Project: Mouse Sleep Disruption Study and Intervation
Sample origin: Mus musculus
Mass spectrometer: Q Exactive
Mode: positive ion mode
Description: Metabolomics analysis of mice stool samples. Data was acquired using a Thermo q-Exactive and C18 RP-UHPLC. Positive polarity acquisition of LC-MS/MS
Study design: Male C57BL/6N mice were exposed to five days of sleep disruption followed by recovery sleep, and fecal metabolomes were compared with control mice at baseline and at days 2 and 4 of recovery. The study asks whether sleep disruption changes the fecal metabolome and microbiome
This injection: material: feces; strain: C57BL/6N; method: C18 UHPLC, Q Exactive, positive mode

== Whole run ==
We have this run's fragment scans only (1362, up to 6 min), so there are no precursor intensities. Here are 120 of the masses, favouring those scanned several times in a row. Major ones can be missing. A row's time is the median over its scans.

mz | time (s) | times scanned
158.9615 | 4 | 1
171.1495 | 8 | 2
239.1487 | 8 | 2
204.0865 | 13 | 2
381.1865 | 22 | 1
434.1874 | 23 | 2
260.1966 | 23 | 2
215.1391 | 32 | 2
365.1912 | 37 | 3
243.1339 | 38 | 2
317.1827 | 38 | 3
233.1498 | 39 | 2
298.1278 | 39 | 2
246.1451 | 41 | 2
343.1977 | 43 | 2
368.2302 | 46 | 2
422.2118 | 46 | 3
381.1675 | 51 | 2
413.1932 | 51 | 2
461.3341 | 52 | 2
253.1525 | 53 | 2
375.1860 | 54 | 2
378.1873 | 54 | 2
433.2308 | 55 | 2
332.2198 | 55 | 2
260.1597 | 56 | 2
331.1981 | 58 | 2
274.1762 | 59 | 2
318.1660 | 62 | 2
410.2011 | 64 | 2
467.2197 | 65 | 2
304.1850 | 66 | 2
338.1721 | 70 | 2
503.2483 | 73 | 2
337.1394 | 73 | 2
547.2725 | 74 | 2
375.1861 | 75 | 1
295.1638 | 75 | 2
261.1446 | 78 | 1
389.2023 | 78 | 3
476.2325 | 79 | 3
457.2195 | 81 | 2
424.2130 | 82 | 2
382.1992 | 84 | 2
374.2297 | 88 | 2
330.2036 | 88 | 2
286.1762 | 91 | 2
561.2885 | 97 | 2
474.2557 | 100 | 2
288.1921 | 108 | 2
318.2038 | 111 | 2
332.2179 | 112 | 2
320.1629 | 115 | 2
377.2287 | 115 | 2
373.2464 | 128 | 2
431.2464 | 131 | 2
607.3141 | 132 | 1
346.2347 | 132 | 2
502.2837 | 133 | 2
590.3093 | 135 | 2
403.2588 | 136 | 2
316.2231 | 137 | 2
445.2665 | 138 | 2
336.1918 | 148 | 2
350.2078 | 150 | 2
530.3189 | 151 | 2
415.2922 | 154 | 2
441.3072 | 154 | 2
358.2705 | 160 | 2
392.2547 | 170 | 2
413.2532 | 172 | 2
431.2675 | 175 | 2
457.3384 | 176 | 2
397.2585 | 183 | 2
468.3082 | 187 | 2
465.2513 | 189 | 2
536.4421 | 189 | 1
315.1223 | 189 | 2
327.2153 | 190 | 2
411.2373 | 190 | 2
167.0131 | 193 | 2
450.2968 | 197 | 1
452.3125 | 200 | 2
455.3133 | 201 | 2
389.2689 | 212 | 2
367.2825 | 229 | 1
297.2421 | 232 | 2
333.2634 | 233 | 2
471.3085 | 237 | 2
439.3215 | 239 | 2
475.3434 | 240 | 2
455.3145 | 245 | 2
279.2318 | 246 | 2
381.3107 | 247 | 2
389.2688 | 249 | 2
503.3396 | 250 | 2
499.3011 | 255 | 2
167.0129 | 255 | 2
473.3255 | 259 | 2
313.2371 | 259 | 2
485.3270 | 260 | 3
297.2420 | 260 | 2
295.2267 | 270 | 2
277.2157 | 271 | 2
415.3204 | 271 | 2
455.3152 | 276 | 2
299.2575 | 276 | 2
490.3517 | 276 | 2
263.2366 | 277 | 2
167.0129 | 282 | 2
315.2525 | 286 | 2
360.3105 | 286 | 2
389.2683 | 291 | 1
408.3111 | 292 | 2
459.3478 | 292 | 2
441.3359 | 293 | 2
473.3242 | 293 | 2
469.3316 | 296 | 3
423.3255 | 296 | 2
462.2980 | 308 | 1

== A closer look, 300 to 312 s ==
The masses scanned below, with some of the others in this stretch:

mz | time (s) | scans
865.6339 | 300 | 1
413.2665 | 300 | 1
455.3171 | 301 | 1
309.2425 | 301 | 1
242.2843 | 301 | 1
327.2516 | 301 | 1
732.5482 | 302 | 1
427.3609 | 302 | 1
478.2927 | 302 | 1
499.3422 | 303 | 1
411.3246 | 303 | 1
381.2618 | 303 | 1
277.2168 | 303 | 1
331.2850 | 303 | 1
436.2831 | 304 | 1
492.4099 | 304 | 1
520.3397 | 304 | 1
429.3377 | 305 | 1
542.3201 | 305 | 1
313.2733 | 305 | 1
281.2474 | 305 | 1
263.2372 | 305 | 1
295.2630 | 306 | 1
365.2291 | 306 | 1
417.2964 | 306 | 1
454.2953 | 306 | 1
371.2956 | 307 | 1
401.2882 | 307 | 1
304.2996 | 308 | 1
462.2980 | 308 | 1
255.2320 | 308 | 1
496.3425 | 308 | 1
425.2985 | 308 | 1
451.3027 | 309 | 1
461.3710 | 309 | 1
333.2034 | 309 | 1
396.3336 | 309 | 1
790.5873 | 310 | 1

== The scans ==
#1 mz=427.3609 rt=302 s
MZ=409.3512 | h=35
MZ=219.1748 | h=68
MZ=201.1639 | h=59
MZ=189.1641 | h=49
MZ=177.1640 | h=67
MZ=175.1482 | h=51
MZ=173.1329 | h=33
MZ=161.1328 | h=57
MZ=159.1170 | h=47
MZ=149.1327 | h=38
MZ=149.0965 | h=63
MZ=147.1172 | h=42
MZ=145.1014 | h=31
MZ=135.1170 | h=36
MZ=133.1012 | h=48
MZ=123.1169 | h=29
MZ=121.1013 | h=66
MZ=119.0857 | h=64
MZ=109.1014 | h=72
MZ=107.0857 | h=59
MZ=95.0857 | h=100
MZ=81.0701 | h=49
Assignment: Precursor loses H2O to 409.3512. Formula candidates: C26H51O2S+ 0.66. If C26H51O2S+: assigned product ions: 409.3512 C26H49OS+, 219.1748 C15H23O+, 201.1639 C15H21+, 189.1641 C14H21+, 177.1640 C13H21+, 175.1482 C13H19+, 173.1329 C13H17+, 161.1328 C12H17+, 159.1170 C12H15+, 149.1327 C11H17+, 149.0965 C10H13O+, 147.1172 C11H15+, 145.1014 C11H13+, 135.1170 C10H15+, 133.1012 C10H13+, 123.1169 C9H15+, 121.1013 C9H13+, 119.0857 C9H11+, 109.1014 C8H13+, 107.0857 C8H11+, 95.0857 C7H11+, 81.0701 C6H9+. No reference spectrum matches.

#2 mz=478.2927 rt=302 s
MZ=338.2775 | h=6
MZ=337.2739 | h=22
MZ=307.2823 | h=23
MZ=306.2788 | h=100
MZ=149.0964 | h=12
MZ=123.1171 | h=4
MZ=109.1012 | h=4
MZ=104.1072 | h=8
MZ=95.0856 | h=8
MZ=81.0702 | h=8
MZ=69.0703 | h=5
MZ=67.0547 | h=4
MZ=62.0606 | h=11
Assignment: Ion C23H45NO7P+, likely [M+H]+ of C23H44NO7P; structure open. Likely class: Glycerophospholipids.
Ranked candidates for C23H44NO7P [M+H]+: GP-NAE 18:2, CCCCCC=CCC=CCCCCCCCC(=O)NCCOP(=O)(O)OCC(O)CO (48%) | CCCCCC=CCC=CCCCCCCCC(=O)C(CN)OP(=O)(O)OCC(O)CO (5%) | other (47%)
Annotated peaks: 62.0606 = C2H8NO+ | 67.0547 = C5H7+ | 69.0703 = C5H9+ | 81.0702 = C6H9+ | 95.0856 = C7H11+ | 104.1072 = C5H14NO+ | 109.1012 = C8H13+ | 123.1171 = C9H15+ | 149.0964 = C10H13O+ | 306.2788 = C20H36NO+ | 337.2739 = C21H37O3+

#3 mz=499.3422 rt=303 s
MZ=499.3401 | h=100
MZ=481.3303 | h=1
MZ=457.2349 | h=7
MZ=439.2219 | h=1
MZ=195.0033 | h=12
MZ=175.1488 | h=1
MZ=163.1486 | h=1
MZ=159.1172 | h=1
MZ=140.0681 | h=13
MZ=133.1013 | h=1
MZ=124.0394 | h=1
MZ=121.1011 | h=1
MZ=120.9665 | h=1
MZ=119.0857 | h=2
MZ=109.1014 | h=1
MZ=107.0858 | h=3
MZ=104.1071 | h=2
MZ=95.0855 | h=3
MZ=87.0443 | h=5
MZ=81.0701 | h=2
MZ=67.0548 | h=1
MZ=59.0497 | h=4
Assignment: Ion C29H48NaO5+, likely [M+Na]+ of C29H48O5; structure open.

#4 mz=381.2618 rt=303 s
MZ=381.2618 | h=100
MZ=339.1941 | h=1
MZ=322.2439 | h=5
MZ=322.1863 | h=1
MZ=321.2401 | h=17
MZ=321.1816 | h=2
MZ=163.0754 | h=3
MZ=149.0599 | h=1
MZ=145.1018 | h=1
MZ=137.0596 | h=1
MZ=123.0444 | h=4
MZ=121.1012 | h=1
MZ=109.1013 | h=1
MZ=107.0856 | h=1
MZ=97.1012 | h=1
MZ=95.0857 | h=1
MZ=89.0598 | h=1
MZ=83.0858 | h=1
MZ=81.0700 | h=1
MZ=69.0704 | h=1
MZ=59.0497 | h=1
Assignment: Best ion formula, uncertain: C20H38NaO5+. This ion alone may not settle the call.
Annotated peaks: 59.0497 = C3H7O+ | 69.0704 = C5H9+ | 81.0700 = C6H9+ | 83.0858 = C6H11+ | 95.0857 = C7H11+ | 97.1012 = C7H13+ | 107.0856 = C8H11+ | 109.1013 = C8H13+ | 121.1012 = C9H13+ | 123.0444 = C7H7O2+ | 137.0596 = C8H9O2+ | 145.1018 = C11H13+ | 149.0599 = C9H9O2+ | 163.0754 = C10H11O2+ | 321.2401 = C18H34NaO3+ (C2H4O2 lost) | 381.2618 = precursor

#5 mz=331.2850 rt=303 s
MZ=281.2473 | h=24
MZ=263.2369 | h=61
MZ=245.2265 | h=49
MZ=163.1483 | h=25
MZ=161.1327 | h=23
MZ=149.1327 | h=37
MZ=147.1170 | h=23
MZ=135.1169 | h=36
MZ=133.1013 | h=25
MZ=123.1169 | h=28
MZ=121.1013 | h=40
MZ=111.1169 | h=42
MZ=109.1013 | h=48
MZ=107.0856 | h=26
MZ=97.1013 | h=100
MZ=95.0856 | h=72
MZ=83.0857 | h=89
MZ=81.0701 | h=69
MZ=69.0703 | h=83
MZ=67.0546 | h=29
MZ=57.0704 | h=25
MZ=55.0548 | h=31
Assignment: Ion C19H39O4+, likely [M+H]+ of C19H38O4; structure open. Likely class: Fatty Acyls.
Ranked candidates for C19H38O4 [M+H]+: methyl 9,18-dihydroxyoctadecanoate, COC(=O)CCCCCCCC(O)CCCCCCCCCO (18%) | methyl 10,18-dihydroxyoctadecanoate, COC(=O)CCCCCCCCC(O)CCCCCCCCO (16%) | methyl 9,10-dihydroxyoctadecanoate, CCCCCCCCC(O)C(O)CCCCCCCC(=O)OC (4%) | other (62%)
Annotated peaks: 55.0548 = C4H7+ | 57.0704 = C4H9+ | 67.0546 = C5H7+ | 69.0703 = C5H9+ | 81.0701 = C6H9+ | 83.0857 = C6H11+ | 95.0856 = C7H11+ | 97.1013 = C7H13+ | 107.0856 = C8H11+ | 109.1013 = C8H13+ | 111.1169 = C8H15+ | 121.1013 = C9H13+ | 123.1169 = C9H15+ | 133.1013 = C10H13+ | 135.1169 = C10H15+ | 147.1170 = C11H15+ | 149.1327 = C11H17+ | 161.1327 = C12H17+ | 163.1483 = C12H19+ | 245.2265 = C18H29+ | 263.2369 = C18H31O+ | 281.2473 = C18H33O2+

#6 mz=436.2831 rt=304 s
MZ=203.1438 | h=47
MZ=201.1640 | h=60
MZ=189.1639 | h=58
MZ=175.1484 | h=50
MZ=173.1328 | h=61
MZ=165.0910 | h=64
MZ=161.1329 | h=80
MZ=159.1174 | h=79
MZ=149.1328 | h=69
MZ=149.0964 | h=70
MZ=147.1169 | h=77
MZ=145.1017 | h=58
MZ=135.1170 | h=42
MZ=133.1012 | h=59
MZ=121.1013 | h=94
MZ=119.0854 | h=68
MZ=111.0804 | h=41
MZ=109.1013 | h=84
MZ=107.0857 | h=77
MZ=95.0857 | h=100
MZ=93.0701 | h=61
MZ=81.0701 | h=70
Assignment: Best ion formula, uncertain: C21H43NO6P+. This ion alone may not settle the call.
Annotated peaks: 81.0701 = C6H9+ | 93.0701 = C7H9+ | 95.0857 = C7H11+ | 107.0857 = C8H11+ | 109.1013 = C8H13+ | 111.0804 = C7H11O+ | 119.0854 = C9H11+ | 121.1013 = C9H13+ | 133.1012 = C10H13+ | 135.1170 = C10H15+ | 145.1017 = C11H13+ | 147.1169 = C11H15+ | 149.0964 = C10H13O+ | 149.1328 = C11H17+ | 159.1174 = C12H15+ | 161.1329 = C12H17+ | 165.0910 = C10H13O2+ | 173.1328 = C13H17+ | 175.1484 = C13H19+ | 189.1639 = C14H21+ | 201.1640 = C15H21+ | 203.1438 = C14H19O+

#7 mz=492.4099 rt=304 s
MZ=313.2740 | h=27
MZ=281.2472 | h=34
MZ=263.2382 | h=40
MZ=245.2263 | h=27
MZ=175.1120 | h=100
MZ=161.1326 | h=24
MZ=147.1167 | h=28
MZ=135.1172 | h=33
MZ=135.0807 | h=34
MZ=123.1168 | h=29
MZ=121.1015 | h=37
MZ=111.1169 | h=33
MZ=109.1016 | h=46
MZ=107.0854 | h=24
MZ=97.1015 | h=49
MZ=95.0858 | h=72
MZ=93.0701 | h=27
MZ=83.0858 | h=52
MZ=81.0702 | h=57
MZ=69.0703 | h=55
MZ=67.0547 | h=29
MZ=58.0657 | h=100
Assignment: By mass alone: 161.1326 C12H17+, 147.1167 C11H15+, 135.1172 C10H15+, 135.0807 C9H11O+, 123.1168 C9H15+, 121.1015 C9H13+, 111.1169 C8H15+, 109.1016 C8H13+, 107.0854 C8H11+, 97.1015 C7H13+, 95.0858 C7H11+, 93.0701 C7H9+, 83.0858 C6H11+, 81.0702 C6H9+, 69.0703 C5H9+, 67.0547 C5H7+, 58.0657 C3H8N+. No confident formula. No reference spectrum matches.

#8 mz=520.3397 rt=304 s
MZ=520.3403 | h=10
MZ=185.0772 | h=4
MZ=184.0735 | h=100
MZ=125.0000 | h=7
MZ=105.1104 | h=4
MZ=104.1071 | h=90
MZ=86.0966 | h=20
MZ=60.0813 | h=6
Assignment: lysophosphatidylcholine; LPC 18:2; C26H50NO7P; [M+H]+.
Annotated peaks: 60.0813 = C3H10N+ | 86.0966 = C5H12N+ | 104.1071 = C5H14NO+ | 125.0000 = C2H6O4P+ | 184.0735 = C5H15NO4P+ | 520.3403 = precursor

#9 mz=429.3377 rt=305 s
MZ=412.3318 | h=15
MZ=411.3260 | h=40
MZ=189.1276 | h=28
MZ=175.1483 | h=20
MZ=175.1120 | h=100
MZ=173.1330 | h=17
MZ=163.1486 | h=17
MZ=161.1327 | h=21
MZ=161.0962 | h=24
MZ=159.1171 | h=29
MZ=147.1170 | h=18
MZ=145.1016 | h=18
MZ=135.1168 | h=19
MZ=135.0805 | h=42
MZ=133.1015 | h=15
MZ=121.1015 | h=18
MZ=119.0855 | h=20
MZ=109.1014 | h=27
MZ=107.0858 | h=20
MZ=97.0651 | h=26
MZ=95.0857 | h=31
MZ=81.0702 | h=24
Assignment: Best ion formula, uncertain: C28H45O3+. This scan alone may not settle the call.
Annotated peaks: 81.0702 = C6H9+ | 95.0857 = C7H11+ | 97.0651 = C6H9O+ | 107.0858 = C8H11+ | 109.1014 = C8H13+ | 119.0855 = C9H11+ | 121.1015 = C9H13+ | 133.1015 = C10H13+ | 135.0805 = C9H11O+ | 135.1168 = C10H15+ | 145.1016 = C11H13+ | 147.1170 = C11H15+ | 159.1171 = C12H15+ | 161.0962 = C11H13O+ | 161.1327 = C12H17+ | 163.1486 = C12H19+ | 173.1330 = C13H17+ | 175.1120 = C12H15O+ | 175.1483 = C13H19+ | 189.1276 = C13H17O+ | 411.3260 = C28H43O2+ (H2O lost)

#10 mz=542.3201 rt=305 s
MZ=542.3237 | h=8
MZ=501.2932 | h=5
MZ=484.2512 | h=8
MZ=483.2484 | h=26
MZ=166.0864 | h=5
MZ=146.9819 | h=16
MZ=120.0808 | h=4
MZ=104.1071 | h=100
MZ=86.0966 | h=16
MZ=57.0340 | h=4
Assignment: Comes out with scan 8, and together they fit one molecule, C26H50NO7P, as [M+H]+ there and [M+Na]+ here. So this ion is probably C26H50NNaO7P+.
Annotated peaks: 57.0340 = C3H5O+ | 86.0966 = C5H12N+ | 104.1071 = C5H14NO+ | 146.9819 = C2H5NaO4P+ | 166.0864 = C9H12NO2+ | 483.2484 = C23H41NaO7P+ (C3H9N lost) | 501.2932 = C24H47NaO7P+ (C2H3N lost) | 542.3237 = precursor

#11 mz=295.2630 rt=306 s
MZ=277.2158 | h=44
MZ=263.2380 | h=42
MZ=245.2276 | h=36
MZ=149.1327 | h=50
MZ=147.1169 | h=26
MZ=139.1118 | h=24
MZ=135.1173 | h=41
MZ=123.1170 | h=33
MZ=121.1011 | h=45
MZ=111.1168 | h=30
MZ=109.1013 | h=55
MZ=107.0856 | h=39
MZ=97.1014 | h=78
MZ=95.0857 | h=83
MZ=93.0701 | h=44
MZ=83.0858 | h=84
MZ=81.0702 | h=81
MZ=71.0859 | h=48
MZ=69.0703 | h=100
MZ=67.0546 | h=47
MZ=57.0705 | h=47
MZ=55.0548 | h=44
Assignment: Appears at about the same time as scan 5, and the two masses fit one molecule, C19H38O4, as [M+H]+ there and [M+H-2H2O]+ here. Going by this scan only: A weak lead: FA 18:1;O methyl ester, C19H36O3, [M+H-H2O]+.
Annotated peaks: 55.0548 = C4H7+ | 57.0705 = C4H9+ | 67.0546 = C5H7+ | 69.0703 = C5H9+ | 71.0859 = C5H11+ | 81.0702 = C6H9+ | 83.0858 = C6H11+ | 93.0701 = C7H9+ | 95.0857 = C7H11+ | 97.1014 = C7H13+ | 107.0856 = C8H11+ | 109.1013 = C8H13+ | 111.1168 = C8H15+ | 121.1011 = C9H13+ | 123.1170 = C9H15+ | 135.1173 = C10H15+ | 139.1118 = C9H15O+ | 147.1169 = C11H15+ | 149.1327 = C11H17+ | 245.2276 = C18H29+ | 263.2380 = C18H31O+ (CH4O lost)

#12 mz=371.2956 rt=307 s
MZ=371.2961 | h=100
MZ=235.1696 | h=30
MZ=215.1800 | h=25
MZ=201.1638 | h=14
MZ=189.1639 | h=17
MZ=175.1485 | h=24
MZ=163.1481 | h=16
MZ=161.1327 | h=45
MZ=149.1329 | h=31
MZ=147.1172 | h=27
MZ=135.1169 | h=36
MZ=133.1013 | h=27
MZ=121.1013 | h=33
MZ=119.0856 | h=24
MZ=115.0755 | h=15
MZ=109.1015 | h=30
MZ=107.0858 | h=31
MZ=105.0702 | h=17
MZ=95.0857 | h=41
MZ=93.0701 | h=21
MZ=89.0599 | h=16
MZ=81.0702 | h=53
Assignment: [M+H-2H2O]+ of C25H42O4; probably Methyl Deoxycholate, COC(=O)CCC(C)C1CCC2C3CCC4CC(O)CCC4(C)C3CC(O)C12C or a near isomer. Likely class: Steroids and steroid derivatives.
Ranked candidates: Methyl Deoxycholate, COC(=O)CCC(C)C1CCC2C3CCC4CC(O)CCC4(C)C3CC(O)C12C as [M+H-2H2O]+ (47%) | COC(=O)CCC(C)C1CCC2C3C(O)CC4CC(O)CCC4(C)C3CCC12C as [M+H-2H2O]+ (6%) | COC(=O)CCC(C)C1CCC2C3CCC4C=CCCC4(C)C3CC(O)C12C as [M+H-H2O]+ (5%) | COC(=O)CCC(C)C1CCC2C3CCC4CC(O)CCC4(C)C3C(O)CC12C as [M+H-2H2O]+ (5%) | CC(CCC(=O)O)C1(C)CCC2C3C(O)CC4CC(O)CCC4(C)C3CCC21C as [M+H-2H2O]+ (3%) | other (34%)
Annotated peaks: 81.0702 = C6H9+ | 93.0701 = C7H9+ | 95.0857 = C7H11+ | 105.0702 = C8H9+ | 107.0858 = C8H11+ | 109.1015 = C8H13+ | 115.0755 = C6H11O2+ | 119.0856 = C9H11+ | 121.1013 = C9H13+ | 133.1013 = C10H13+ | 135.1169 = C10H15+ | 147.1172 = C11H15+ | 149.1329 = C11H17+ | 161.1327 = C12H17+ | 163.1481 = C12H19+ | 175.1485 = C13H19+ | 189.1639 = C14H21+ | 201.1638 = C15H21+ | 215.1800 = C16H23+ | 235.1696 = C15H23O2+ | 371.2961 = precursor

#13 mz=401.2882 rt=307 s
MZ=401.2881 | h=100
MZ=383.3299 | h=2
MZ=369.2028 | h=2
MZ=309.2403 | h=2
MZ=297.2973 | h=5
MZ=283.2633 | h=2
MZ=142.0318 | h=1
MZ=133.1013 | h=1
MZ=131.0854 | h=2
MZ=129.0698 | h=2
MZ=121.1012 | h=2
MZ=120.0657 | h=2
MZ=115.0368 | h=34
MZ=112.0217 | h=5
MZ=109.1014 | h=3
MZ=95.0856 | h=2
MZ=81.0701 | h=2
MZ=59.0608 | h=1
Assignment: Ion C20H42NaO6+, likely [M+Na]+ of C20H42O6; structure open.
Annotated peaks: 81.0701 = C6H9+ | 95.0856 = C7H11+ | 109.1014 = C8H13+ | 115.0368 = C3H8NaO3+ | 121.1012 = C9H13+ | 129.0698 = C10H9+ | 131.0854 = C10H11+ | 133.1013 = C10H13+ | 283.2633 = C18H35O2+ | 309.2403 = C17H34NaO3+ (C3H8O3 lost) | 401.2881 = precursor

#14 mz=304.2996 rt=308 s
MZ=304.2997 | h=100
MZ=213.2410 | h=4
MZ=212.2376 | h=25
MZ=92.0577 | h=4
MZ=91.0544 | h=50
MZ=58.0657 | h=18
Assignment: [M]+ of C21H38N; probably Benzododecinium, CCCCCCCCCCCC[N+](C)(C)Cc1ccccc1 or a near isomer.
Annotated peaks: 58.0657 = C3H8N+ | 91.0544 = C7H7+ | 212.2376 = C14H30N+ (C7H8 lost) | 304.2997 = precursor

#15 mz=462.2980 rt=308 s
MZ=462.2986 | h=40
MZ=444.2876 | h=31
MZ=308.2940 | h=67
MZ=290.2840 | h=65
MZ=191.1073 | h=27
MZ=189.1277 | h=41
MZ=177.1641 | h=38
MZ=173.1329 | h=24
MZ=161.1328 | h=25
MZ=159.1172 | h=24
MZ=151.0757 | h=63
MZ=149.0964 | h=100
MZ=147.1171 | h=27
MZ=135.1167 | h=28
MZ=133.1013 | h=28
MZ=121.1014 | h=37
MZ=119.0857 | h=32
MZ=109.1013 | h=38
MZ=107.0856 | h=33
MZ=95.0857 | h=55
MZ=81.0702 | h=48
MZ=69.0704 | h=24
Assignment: Probably LPE O-18:3, C23H44NO6P, as [M+H]+. This scan alone may not settle the call.
Annotated peaks: 69.0704 = C5H9+ | 81.0702 = C6H9+ | 95.0857 = C7H11+ | 107.0856 = C8H11+ | 109.1013 = C8H13+ | 119.0857 = C9H11+ | 121.1014 = C9H13+ | 133.1013 = C10H13+ | 135.1167 = C10H15+ | 147.1171 = C11H15+ | 149.0964 = C10H13O+ | 151.0757 = C9H11O2+ | 159.1172 = C12H15+ | 161.1328 = C12H17+ | 173.1329 = C13H17+ | 177.1641 = C13H21+ | 189.1277 = C13H17O+ | 191.1073 = C12H15O2+ | 290.2840 = C20H36N+ | 308.2940 = C20H38NO+ | 444.2876 = C23H43NO5P+ (H2O lost) | 462.2986 = precursor

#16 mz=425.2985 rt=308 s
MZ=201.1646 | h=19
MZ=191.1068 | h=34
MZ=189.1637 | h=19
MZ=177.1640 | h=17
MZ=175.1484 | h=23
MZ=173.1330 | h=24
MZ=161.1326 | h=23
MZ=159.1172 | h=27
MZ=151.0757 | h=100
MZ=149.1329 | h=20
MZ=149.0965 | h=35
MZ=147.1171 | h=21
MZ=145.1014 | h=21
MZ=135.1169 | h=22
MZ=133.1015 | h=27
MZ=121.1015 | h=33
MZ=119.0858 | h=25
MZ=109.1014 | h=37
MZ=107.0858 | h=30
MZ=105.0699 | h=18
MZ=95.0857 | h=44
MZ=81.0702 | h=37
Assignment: By mass alone: 173.1330 C13H17+, 161.1326 C12H17+, 159.1172 C12H15+, 149.1329 C11H17+, 149.0965 C10H13O+, 147.1171 C11H15+, 145.1014 C11H13+, 135.1169 C10H15+, 133.1015 C10H13+, 121.1015 C9H13+, 119.0858 C9H11+, 109.1014 C8H13+, 107.0858 C8H11+, 105.0699 C8H9+, 95.0857 C7H11+, 81.0702 C6H9+. Formula candidates: C23H41N2O5+ 0.12. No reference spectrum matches.

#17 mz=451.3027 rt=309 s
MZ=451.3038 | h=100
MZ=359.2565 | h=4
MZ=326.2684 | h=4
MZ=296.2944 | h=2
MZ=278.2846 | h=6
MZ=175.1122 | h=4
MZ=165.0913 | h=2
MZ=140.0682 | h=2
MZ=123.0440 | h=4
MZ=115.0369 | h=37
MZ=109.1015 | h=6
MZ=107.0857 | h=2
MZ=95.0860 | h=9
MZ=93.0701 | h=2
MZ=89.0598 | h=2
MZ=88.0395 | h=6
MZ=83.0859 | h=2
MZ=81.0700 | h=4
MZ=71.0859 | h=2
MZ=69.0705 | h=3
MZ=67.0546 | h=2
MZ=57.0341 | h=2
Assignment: Ion C24H44NaO6+, likely [M+Na]+ of C24H44O6; structure open.
Annotated peaks: 57.0341 = C3H5O+ | 67.0546 = C5H7+ | 69.0705 = C5H9+ | 71.0859 = C5H11+ | 81.0700 = C6H9+ | 83.0859 = C6H11+ | 93.0701 = C7H9+ | 95.0860 = C7H11+ | 107.0857 = C8H11+ | 109.1015 = C8H13+ | 115.0369 = C3H8NaO3+ | 123.0440 = C7H7O2+ | 165.0913 = C10H13O2+ | 175.1122 = C12H15O+ | 451.3038 = precursor

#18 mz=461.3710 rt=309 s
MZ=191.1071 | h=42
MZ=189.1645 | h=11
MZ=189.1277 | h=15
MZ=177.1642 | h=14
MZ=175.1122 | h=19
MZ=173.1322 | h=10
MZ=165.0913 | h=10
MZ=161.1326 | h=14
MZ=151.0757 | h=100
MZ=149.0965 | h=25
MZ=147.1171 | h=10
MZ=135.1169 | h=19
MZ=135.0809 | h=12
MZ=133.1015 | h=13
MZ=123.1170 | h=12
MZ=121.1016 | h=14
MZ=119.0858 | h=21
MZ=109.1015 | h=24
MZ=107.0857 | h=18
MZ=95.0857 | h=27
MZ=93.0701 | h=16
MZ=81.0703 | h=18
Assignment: By mass alone: 173.1322 C13H17+, 161.1326 C12H17+, 149.0965 C10H13O+, 147.1171 C11H15+, 135.1169 C10H15+, 135.0809 C9H11O+, 133.1015 C10H13+, 123.1170 C9H15+, 121.1016 C9H13+, 119.0858 C9H11+, 109.1015 C8H13+, 107.0857 C8H11+, 95.0857 C7H11+, 93.0701 C7H9+, 81.0703 C6H9+. Formula candidates: C28H49N2O3+ 0.26. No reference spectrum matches.

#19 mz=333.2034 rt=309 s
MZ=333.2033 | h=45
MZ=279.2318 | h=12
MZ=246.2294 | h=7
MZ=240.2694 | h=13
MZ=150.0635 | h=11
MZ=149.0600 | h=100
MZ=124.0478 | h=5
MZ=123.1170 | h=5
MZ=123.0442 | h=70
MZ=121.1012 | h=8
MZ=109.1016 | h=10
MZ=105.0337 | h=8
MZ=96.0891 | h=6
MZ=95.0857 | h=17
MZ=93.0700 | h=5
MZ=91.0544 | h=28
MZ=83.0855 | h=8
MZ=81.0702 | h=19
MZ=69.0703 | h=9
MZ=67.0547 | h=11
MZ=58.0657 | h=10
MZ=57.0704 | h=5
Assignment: Best ion formula, uncertain: C18H30NaO4+.
Annotated peaks: 57.0704 = C4H9+ | 67.0547 = C5H7+ | 69.0703 = C5H9+ | 81.0702 = C6H9+ | 83.0855 = C6H11+ | 91.0544 = C7H7+ | 93.0700 = C7H9+ | 95.0857 = C7H11+ | 105.0337 = C7H5O+ | 109.1016 = C8H13+ | 121.1012 = C9H13+ | 123.0442 = C7H7O2+ | 123.1170 = C9H15+ | 149.0600 = C9H9O2+ | 333.2033 = precursor

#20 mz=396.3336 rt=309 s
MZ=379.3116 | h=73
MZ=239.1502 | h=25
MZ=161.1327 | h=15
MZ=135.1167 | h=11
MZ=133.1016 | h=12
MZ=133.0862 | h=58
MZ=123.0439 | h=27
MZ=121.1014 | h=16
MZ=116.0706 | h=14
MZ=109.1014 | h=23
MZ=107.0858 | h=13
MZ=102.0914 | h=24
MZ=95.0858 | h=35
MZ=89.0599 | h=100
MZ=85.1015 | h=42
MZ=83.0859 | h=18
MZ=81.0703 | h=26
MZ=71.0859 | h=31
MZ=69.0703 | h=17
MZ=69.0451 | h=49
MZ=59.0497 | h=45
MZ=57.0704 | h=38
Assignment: Appears at about the same time as scan 13, and the two masses fit one molecule, C20H42O6, as [M+Na]+ there and [M+NH4]+ here. So this ion is probably C20H46NO6+.
Annotated peaks: 57.0704 = C4H9+ | 59.0497 = C3H7O+ | 69.0703 = C5H9+ | 71.0859 = C5H11+ | 81.0703 = C6H9+ | 83.0859 = C6H11+ | 85.1015 = C6H13+ | 89.0599 = C4H9O2+ | 95.0858 = C7H11+ | 107.0858 = C8H11+ | 109.1014 = C8H13+ | 121.1014 = C9H13+ | 123.0439 = C7H7O2+ | 133.0862 = C6H13O3+ | 133.1016 = C10H13+ | 135.1167 = C10H15+ | 161.1327 = C12H17+ | 239.1502 = C10H23O6+

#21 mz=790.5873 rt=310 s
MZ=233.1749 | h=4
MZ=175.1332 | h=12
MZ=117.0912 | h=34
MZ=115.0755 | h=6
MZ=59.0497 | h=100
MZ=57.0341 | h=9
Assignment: Likely CC(O)COC(C)COC(C)COC(C)COC(C)COC(C)COC(C)COC(C)COC(C)COC(C)COC(C)COC(C)COC(C)CO (C39H80O14, [M+NH4]+). Likely class: Organooxygen compounds.
Ranked candidates for C39H80O14 [M+NH4]+: CC(O)COC(C)COC(C)COC(C)COC(C)COC(C)COC(C)COC(C)COC(C)COC(C)COC(C)COC(C)COC(C)CO (77%) | other (23%)
Annotated peaks: 57.0341 = C3H5O+ | 59.0497 = C3H7O+ | 115.0755 = C6H11O2+ | 117.0912 = C6H13O2+ | 175.1332 = C9H19O3+ | 233.1749 = C12H25O4+

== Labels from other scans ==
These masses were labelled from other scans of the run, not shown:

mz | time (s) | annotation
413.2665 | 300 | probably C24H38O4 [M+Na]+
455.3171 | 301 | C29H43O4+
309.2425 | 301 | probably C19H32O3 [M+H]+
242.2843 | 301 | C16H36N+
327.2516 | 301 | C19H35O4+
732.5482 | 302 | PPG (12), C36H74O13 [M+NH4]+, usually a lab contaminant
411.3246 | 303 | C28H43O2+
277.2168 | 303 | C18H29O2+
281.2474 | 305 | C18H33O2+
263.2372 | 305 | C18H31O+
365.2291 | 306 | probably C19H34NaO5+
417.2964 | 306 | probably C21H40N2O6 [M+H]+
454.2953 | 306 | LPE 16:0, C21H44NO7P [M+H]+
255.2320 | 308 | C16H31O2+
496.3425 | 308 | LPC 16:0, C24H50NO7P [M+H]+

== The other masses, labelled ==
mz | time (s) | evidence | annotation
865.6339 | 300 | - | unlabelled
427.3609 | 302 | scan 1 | unlabelled
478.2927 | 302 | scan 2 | probably C23H44NO7P [M+H]+
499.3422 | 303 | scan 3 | probably C29H48O5 [M+Na]+
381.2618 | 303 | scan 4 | tentatively C20H38NaO5+
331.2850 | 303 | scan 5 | probably C19H38O4 [M+H]+
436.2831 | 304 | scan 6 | tentatively C21H43NO6P+
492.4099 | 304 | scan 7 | unlabelled
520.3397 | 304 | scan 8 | LPC 18:2, C26H50NO7P [M+H]+
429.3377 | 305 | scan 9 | tentatively C28H45O3+
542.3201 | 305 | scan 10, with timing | probably [M+Na]+ of the molecule that gives 520.3397 (LPC 18:2)
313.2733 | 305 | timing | probably [M+H]+ of the molecule that gives 295.2630 (tentatively FA 18:1;O methyl ester)
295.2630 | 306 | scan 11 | tentatively FA 18:1;O methyl ester, C19H36O3 [M+H-H2O]+
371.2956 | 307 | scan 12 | likely Methyl Deoxycholate or an isomer, C25H42O4 [M+H-2H2O]+
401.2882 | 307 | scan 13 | probably C20H42O6 [M+Na]+
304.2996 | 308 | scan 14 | likely Benzododecinium or an isomer, C21H38N [M]+, usually a lab contaminant
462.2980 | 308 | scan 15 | likely LPE O-18:3, C23H44NO6P [M+H]+
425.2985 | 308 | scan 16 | unlabelled
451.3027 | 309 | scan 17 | probably C24H44O6 [M+Na]+
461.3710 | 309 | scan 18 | unlabelled
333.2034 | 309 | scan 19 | tentatively C18H30NaO4+
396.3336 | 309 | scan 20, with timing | probably [M+NH4]+ of the molecule that gives 401.2882 (C20H42O6)
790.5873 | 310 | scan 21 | likely CC(O)COC(C)COC(C)COC(C)COC(C)COC(C)COC(C)COC(C)COC(C)COC(C)COC(C)COC(C)COC(C)CO, C39H80O14 [M+NH4]+, usually a lab contaminant

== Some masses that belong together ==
- At 304 s, 2 masses probably come from one molecule, LPC 18:2 (C26H50NO7P): 520.3397 [M+H]+ and 542.3201 [M+Na]+.
- At 306 s, 2 masses probably come from one molecule, tentatively FA 18:1;O methyl ester (C19H36O3): 295.2630 [M+H-H2O]+ and 313.2733 [M+H]+.
- At 307 s, 2 masses probably come from one molecule, C20H42O6: 401.2882 [M+Na]+ and 396.3336 [M+NH4]+.